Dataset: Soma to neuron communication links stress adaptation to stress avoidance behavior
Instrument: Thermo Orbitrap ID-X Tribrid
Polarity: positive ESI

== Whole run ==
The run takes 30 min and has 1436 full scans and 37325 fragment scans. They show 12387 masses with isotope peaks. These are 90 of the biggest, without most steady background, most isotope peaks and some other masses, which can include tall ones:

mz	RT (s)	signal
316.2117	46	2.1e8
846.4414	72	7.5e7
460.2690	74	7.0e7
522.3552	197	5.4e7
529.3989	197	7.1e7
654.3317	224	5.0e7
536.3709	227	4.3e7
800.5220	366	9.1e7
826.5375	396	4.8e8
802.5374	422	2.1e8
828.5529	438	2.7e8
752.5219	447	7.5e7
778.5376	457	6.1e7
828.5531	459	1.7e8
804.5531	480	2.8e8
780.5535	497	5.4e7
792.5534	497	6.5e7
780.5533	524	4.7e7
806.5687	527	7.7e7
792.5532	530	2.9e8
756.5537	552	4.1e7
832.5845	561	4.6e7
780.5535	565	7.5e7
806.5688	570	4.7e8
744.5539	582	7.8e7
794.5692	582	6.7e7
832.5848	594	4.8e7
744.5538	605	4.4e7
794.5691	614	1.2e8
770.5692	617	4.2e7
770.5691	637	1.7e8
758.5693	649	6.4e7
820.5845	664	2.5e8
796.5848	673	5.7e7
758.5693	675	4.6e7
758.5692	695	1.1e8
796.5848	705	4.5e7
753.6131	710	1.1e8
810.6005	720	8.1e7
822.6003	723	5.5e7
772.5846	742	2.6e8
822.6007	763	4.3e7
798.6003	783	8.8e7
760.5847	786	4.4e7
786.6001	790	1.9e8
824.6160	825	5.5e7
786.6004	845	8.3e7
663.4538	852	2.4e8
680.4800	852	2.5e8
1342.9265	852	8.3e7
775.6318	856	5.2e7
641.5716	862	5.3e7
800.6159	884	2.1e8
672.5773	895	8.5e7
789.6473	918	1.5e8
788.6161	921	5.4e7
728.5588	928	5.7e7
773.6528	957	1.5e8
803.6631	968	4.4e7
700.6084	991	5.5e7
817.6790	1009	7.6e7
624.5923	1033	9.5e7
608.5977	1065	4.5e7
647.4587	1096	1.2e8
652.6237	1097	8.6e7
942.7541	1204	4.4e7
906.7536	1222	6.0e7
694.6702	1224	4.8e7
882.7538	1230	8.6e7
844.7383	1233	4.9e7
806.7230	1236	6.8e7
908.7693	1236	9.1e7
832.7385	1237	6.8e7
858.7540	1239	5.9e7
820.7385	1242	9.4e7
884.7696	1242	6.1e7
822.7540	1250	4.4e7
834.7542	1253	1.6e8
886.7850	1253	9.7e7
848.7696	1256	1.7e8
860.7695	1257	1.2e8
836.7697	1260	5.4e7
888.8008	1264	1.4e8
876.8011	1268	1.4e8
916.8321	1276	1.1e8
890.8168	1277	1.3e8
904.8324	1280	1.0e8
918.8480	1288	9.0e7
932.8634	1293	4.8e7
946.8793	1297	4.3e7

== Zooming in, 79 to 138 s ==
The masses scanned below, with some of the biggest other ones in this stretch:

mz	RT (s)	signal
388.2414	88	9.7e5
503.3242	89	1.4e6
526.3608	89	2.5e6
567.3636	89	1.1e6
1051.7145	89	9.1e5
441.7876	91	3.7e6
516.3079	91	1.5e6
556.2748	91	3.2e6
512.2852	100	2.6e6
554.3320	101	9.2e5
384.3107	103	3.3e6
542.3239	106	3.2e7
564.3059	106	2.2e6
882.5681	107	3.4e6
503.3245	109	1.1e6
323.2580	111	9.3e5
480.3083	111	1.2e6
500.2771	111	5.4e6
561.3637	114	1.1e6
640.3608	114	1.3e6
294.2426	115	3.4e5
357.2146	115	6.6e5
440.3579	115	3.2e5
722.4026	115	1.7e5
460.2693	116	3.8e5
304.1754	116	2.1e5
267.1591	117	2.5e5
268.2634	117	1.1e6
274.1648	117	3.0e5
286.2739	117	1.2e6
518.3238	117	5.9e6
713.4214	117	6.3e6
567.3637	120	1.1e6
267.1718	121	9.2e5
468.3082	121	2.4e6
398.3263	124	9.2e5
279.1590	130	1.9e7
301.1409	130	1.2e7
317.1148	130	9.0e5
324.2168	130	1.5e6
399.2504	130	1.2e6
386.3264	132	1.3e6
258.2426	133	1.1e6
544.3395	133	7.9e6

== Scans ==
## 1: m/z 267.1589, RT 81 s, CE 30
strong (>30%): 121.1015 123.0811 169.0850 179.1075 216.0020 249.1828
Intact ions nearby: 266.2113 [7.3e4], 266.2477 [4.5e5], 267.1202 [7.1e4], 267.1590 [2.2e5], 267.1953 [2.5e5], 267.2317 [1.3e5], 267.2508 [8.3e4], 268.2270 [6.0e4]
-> Tentative composition C15H23O4+. (p = 0.65) The spectrum may be mixed.
Peak formulas, by exact mass:
- 121.1015 = C9H13+
- 123.0811 = C8H11O+
- 169.0850 = C9H13O3+ (loss of C6H10O)

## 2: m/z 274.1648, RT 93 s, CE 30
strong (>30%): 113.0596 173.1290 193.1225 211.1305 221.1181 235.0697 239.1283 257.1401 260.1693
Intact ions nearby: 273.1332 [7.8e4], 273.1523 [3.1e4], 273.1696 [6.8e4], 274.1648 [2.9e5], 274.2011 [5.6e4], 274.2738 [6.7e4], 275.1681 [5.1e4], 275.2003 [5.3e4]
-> Ion formula C13H24NO5+; adduct and structure open. This scan alone may not settle the call.

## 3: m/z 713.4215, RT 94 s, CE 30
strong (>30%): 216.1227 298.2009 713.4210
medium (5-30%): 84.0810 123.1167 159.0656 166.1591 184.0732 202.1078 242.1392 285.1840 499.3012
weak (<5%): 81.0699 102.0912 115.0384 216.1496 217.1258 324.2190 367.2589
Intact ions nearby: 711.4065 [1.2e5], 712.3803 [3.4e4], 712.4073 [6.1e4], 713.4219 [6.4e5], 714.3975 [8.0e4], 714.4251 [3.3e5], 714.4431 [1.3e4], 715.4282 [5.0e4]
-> Tentative composition C36H61N2O12+. (p = 0.67).
Peak formulas, by exact mass:
- 84.0810 = C5H10N+
- 123.1167 = C9H15+
- 159.0656 = C7H11O4+
- 166.1591 = C11H20N+
- 202.1078 = C9H16NO4+
- 216.1227 = C10H18NO4+
- 242.1392 = C12H20NO4+
- 285.1840 = C19H25O2+
- 298.2009 = C16H28NO4+
- 499.3012 = C25H43N2O8+
- 713.4210 = C36H61N2O12+ (precursor)

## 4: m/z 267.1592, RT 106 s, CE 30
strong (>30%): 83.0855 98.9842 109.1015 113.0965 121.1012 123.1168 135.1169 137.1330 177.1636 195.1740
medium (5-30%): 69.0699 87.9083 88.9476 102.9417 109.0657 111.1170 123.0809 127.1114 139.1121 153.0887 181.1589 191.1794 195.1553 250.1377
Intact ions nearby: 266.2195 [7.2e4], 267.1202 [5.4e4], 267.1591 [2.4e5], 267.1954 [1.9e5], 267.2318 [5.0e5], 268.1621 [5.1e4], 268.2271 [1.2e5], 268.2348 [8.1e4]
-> Ion formula C15H23O4+; adduct and structure open. (p = 0.99).
Peak formulas, by exact mass:
- 69.0699 = C5H9+
- 83.0855 = C6H11+
- 109.1015 = C8H13+
- 111.1170 = C8H15+
- 113.0965 = C7H13O+
- 121.1012 = C9H13+
- 123.0809 = C8H11O+
- 123.1168 = C9H15+
- 127.1114 = C8H15O+
- 135.1169 = C10H15+
- 137.1330 = C10H17+
- 139.1121 = C9H15O+
- 177.1636 = C13H21+ (loss of C2H2O4)
- 181.1589 = C12H21O+ (loss of C3H2O3)
- 195.1740 = C13H23O+ (loss of C2O3)

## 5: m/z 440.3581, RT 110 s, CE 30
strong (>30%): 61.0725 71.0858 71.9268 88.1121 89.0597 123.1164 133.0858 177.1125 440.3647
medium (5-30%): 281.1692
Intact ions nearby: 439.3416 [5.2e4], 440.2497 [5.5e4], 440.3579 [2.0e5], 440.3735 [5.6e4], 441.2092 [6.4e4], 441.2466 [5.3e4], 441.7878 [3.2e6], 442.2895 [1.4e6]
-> Tentative composition C22H50NO7+. (p = 0.55) The spectrum may be mixed.
Peak formulas, by exact mass:
- 71.0858 = C5H11+
- 89.0597 = C4H9O2+
- 123.1164 = C9H15+
- 133.0858 = C6H13O3+
- 177.1125 = C8H17O4+

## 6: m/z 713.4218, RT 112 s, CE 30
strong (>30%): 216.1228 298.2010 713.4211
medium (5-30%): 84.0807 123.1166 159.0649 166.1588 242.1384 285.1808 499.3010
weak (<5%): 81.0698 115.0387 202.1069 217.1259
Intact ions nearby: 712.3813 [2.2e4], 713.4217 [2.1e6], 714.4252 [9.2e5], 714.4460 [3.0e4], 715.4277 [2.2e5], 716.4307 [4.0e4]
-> Tentative composition C36H61N2O12+. (p = 0.67).
Peak formulas, by exact mass:
- 84.0807 = C5H10N+
- 123.1166 = C9H15+
- 159.0649 = C7H11O4+
- 166.1588 = C11H20N+
- 216.1228 = C10H18NO4+
- 242.1384 = C12H20NO4+
- 285.1808 = C14H25N2O4+
- 298.2010 = C16H28NO4+
- 499.3010 = C25H43N2O8+
- 713.4211 = C36H61N2O12+ (precursor)

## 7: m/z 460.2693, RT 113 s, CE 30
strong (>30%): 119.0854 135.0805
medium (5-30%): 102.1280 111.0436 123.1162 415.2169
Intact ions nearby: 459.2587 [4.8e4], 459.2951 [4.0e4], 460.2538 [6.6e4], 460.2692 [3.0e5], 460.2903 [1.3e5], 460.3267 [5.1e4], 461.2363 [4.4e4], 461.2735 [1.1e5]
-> Tentative composition C26H38NO6+. This scan alone may not settle the call. (p = 0.85) The spectrum may be mixed.
Peak formulas, by exact mass:
- 102.1280 = C6H16N+
- 111.0436 = C6H7O2+
- 119.0854 = C9H11+
- 123.1162 = C9H15+
- 135.0805 = C9H11O+

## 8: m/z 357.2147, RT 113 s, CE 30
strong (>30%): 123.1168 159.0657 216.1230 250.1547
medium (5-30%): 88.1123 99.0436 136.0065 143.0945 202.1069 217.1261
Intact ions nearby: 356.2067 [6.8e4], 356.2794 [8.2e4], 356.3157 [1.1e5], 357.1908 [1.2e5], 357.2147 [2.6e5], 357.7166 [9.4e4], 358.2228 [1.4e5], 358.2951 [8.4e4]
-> Small ions: 123.1168 C9H15+, 99.0436 C5H7O2+, 88.1123 C5H14N+. The spectrum may be mixed.

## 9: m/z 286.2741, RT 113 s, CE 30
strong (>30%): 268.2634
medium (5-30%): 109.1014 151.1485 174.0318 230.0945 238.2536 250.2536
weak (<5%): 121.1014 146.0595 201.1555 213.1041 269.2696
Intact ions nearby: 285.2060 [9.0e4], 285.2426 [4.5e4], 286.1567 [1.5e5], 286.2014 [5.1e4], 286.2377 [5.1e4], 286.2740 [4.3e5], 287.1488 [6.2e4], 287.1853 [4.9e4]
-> C17H36NO2+; most likely C17H35NO2 as [M+H]+. No structure assigned. (p = 0.98).
Peak formulas, by exact mass:
- 109.1014 = C8H13+
- 121.1014 = C9H13+
- 151.1485 = C11H19+
- 268.2634 = C17H34NO+ (loss of H2O)

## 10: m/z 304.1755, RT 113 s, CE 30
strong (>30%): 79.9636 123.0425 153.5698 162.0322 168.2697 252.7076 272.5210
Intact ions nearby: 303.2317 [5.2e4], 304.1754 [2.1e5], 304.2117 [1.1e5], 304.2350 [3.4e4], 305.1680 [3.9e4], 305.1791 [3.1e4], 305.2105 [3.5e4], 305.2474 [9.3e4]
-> Tentative composition C14H26NO6+. This scan alone may not settle the call. Much of the strong signal is not assigned to this ion.

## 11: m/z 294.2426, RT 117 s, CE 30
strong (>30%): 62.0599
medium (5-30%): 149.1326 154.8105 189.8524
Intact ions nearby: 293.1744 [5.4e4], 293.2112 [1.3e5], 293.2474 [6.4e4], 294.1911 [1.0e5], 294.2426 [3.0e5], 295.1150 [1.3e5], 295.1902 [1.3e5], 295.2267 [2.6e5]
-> A weak lead: NAE 16:3, C18H31NO2, [M+H]+. (p = 0.54).
Peak formulas, by exact mass:
- 62.0599 = C2H8NO+
- 149.1326 = C11H17+

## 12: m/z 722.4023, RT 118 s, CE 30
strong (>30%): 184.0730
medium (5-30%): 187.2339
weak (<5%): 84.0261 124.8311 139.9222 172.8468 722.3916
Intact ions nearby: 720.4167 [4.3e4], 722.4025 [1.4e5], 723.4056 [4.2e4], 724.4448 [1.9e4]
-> A weak lead: PS 32:7, C38H60NO10P, [M+H]+. (p = 0.55).
Peak formulas, by exact mass:
- 184.0730 = C5H15NO4P+

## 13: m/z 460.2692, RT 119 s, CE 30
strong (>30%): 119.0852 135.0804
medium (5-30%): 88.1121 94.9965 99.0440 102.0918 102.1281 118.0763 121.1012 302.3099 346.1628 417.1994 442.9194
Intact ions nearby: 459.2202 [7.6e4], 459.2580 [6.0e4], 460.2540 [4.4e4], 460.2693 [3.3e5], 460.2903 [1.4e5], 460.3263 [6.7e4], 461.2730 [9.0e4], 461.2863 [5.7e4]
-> Tentative composition C26H38NO6+. This scan alone may not settle the call. (p = 0.80).
Peak formulas, by exact mass:
- 99.0440 = C5H7O2+
- 119.0852 = C9H11+
- 121.1012 = C9H13+
- 135.0804 = C9H11O+

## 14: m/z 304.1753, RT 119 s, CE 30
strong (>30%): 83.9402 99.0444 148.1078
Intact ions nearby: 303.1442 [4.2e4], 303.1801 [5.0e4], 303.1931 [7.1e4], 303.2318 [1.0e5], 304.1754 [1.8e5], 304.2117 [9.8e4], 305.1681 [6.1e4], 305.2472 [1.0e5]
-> Tentative composition C14H26NO6+. This scan alone may not settle the call. Much of the strong signal is not assigned to this ion.

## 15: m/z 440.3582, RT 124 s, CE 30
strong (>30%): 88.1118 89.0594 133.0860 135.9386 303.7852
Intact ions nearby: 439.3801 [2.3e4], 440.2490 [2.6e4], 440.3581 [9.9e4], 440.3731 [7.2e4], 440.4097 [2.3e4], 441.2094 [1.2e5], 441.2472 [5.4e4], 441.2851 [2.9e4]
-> Ion formula C22H50NO7+; adduct and structure open. (p = 0.98) Class: Organooxygen compounds. This scan alone may not settle the call. The spectrum may be mixed.
Peak formulas, by exact mass:
- 89.0594 = C4H9O2+
- 133.0860 = C6H13O3+

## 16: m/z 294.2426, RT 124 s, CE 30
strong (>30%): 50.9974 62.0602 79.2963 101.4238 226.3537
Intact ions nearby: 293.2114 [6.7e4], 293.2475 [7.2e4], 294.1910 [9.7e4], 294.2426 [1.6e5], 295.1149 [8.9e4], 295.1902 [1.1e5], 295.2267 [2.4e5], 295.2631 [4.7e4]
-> Ion formula C18H32NO2+; adduct and structure open. This scan alone may not settle the call. Much of the strong signal is not assigned to this ion. The spectrum may be mixed.

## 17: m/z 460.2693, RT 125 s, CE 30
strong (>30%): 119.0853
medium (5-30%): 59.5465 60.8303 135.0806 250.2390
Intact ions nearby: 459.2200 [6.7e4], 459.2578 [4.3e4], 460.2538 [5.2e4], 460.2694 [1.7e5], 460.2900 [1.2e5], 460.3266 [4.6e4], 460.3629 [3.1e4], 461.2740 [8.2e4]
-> Tentative composition C26H38NO6+. (p = 0.72) The spectrum may be mixed.
Peak formulas, by exact mass:
- 119.0853 = C9H11+
- 135.0806 = C9H11O+

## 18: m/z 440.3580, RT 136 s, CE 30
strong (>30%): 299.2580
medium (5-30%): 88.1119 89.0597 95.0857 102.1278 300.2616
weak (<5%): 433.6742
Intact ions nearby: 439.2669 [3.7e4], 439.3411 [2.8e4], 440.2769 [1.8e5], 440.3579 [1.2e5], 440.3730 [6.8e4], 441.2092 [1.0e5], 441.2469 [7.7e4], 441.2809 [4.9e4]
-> Tentative composition C22H50NO7+. This scan alone may not settle the call. Much of the strong signal is not assigned to this ion. The spectrum may be mixed.

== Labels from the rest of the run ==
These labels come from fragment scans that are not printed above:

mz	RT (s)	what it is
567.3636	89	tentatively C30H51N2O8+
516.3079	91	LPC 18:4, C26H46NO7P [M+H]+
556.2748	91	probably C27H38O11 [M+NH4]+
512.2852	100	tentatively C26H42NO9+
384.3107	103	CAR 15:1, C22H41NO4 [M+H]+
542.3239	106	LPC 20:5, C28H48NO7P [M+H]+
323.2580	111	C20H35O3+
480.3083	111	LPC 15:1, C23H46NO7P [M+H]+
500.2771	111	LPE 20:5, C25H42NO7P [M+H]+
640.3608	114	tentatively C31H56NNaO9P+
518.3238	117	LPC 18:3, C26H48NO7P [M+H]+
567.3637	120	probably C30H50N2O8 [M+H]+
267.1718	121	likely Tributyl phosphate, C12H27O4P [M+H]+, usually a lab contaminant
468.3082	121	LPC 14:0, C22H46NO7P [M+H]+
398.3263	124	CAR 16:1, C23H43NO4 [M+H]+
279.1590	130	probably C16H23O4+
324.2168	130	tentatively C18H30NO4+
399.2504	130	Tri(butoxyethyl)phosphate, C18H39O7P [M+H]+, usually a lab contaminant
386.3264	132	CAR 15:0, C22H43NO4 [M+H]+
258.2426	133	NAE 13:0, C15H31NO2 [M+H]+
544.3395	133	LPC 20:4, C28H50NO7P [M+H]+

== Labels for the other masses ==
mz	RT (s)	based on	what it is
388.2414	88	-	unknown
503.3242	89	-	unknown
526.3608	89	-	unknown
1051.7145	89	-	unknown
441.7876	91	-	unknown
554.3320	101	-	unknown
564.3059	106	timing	probably [M+Na]+ of the molecule that gives 542.3239 (LPC 20:5)
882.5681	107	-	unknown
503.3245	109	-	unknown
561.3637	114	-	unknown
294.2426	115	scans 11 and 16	tentatively NAE 16:3, C18H31NO2 [M+H]+
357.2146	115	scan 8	unknown
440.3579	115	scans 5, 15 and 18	tentatively C22H50NO7+ (the spectrum may be mixed)
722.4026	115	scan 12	tentatively PS 32:7, C38H60NO10P [M+H]+
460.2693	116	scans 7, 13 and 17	tentatively C26H38NO6+ (the spectrum may be mixed)
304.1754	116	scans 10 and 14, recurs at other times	tentatively C14H26NO6+ (the spectrum may be mixed) (perhaps background, or a peak's tail)
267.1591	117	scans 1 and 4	tentatively C15H23O4+ (the spectrum may be mixed)
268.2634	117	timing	probably [M+H-H2O]+ of the molecule that gives 286.2739 (C17H35NO2)
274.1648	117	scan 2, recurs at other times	probably C13H24NO5+ (perhaps background, or a peak's tail)
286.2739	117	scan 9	probably C17H35NO2 [M+H]+
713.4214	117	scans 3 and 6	tentatively C36H61N2O12+
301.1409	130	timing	probably [M+Na]+ of the molecule that gives 279.1590 (C16H22O4)
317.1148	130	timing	probably [M+K]+ of the molecule that gives 279.1590 (C16H22O4)

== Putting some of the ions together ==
- At 106 s, 2 masses probably come from one molecule, LPC 20:5 (C28H48NO7P): 542.3239 [M+H]+ and 564.3059 [M+Na]+.
- At 117 s, 2 masses probably come from one molecule, C17H35NO2: 286.2739 [M+H]+ and 268.2634 [M+H-H2O]+.
- At 130 s, 3 masses probably come from one molecule, C16H22O4: 279.1590 [M+H]+, 301.1409 [M+Na]+ and 317.1148 [M+K]+.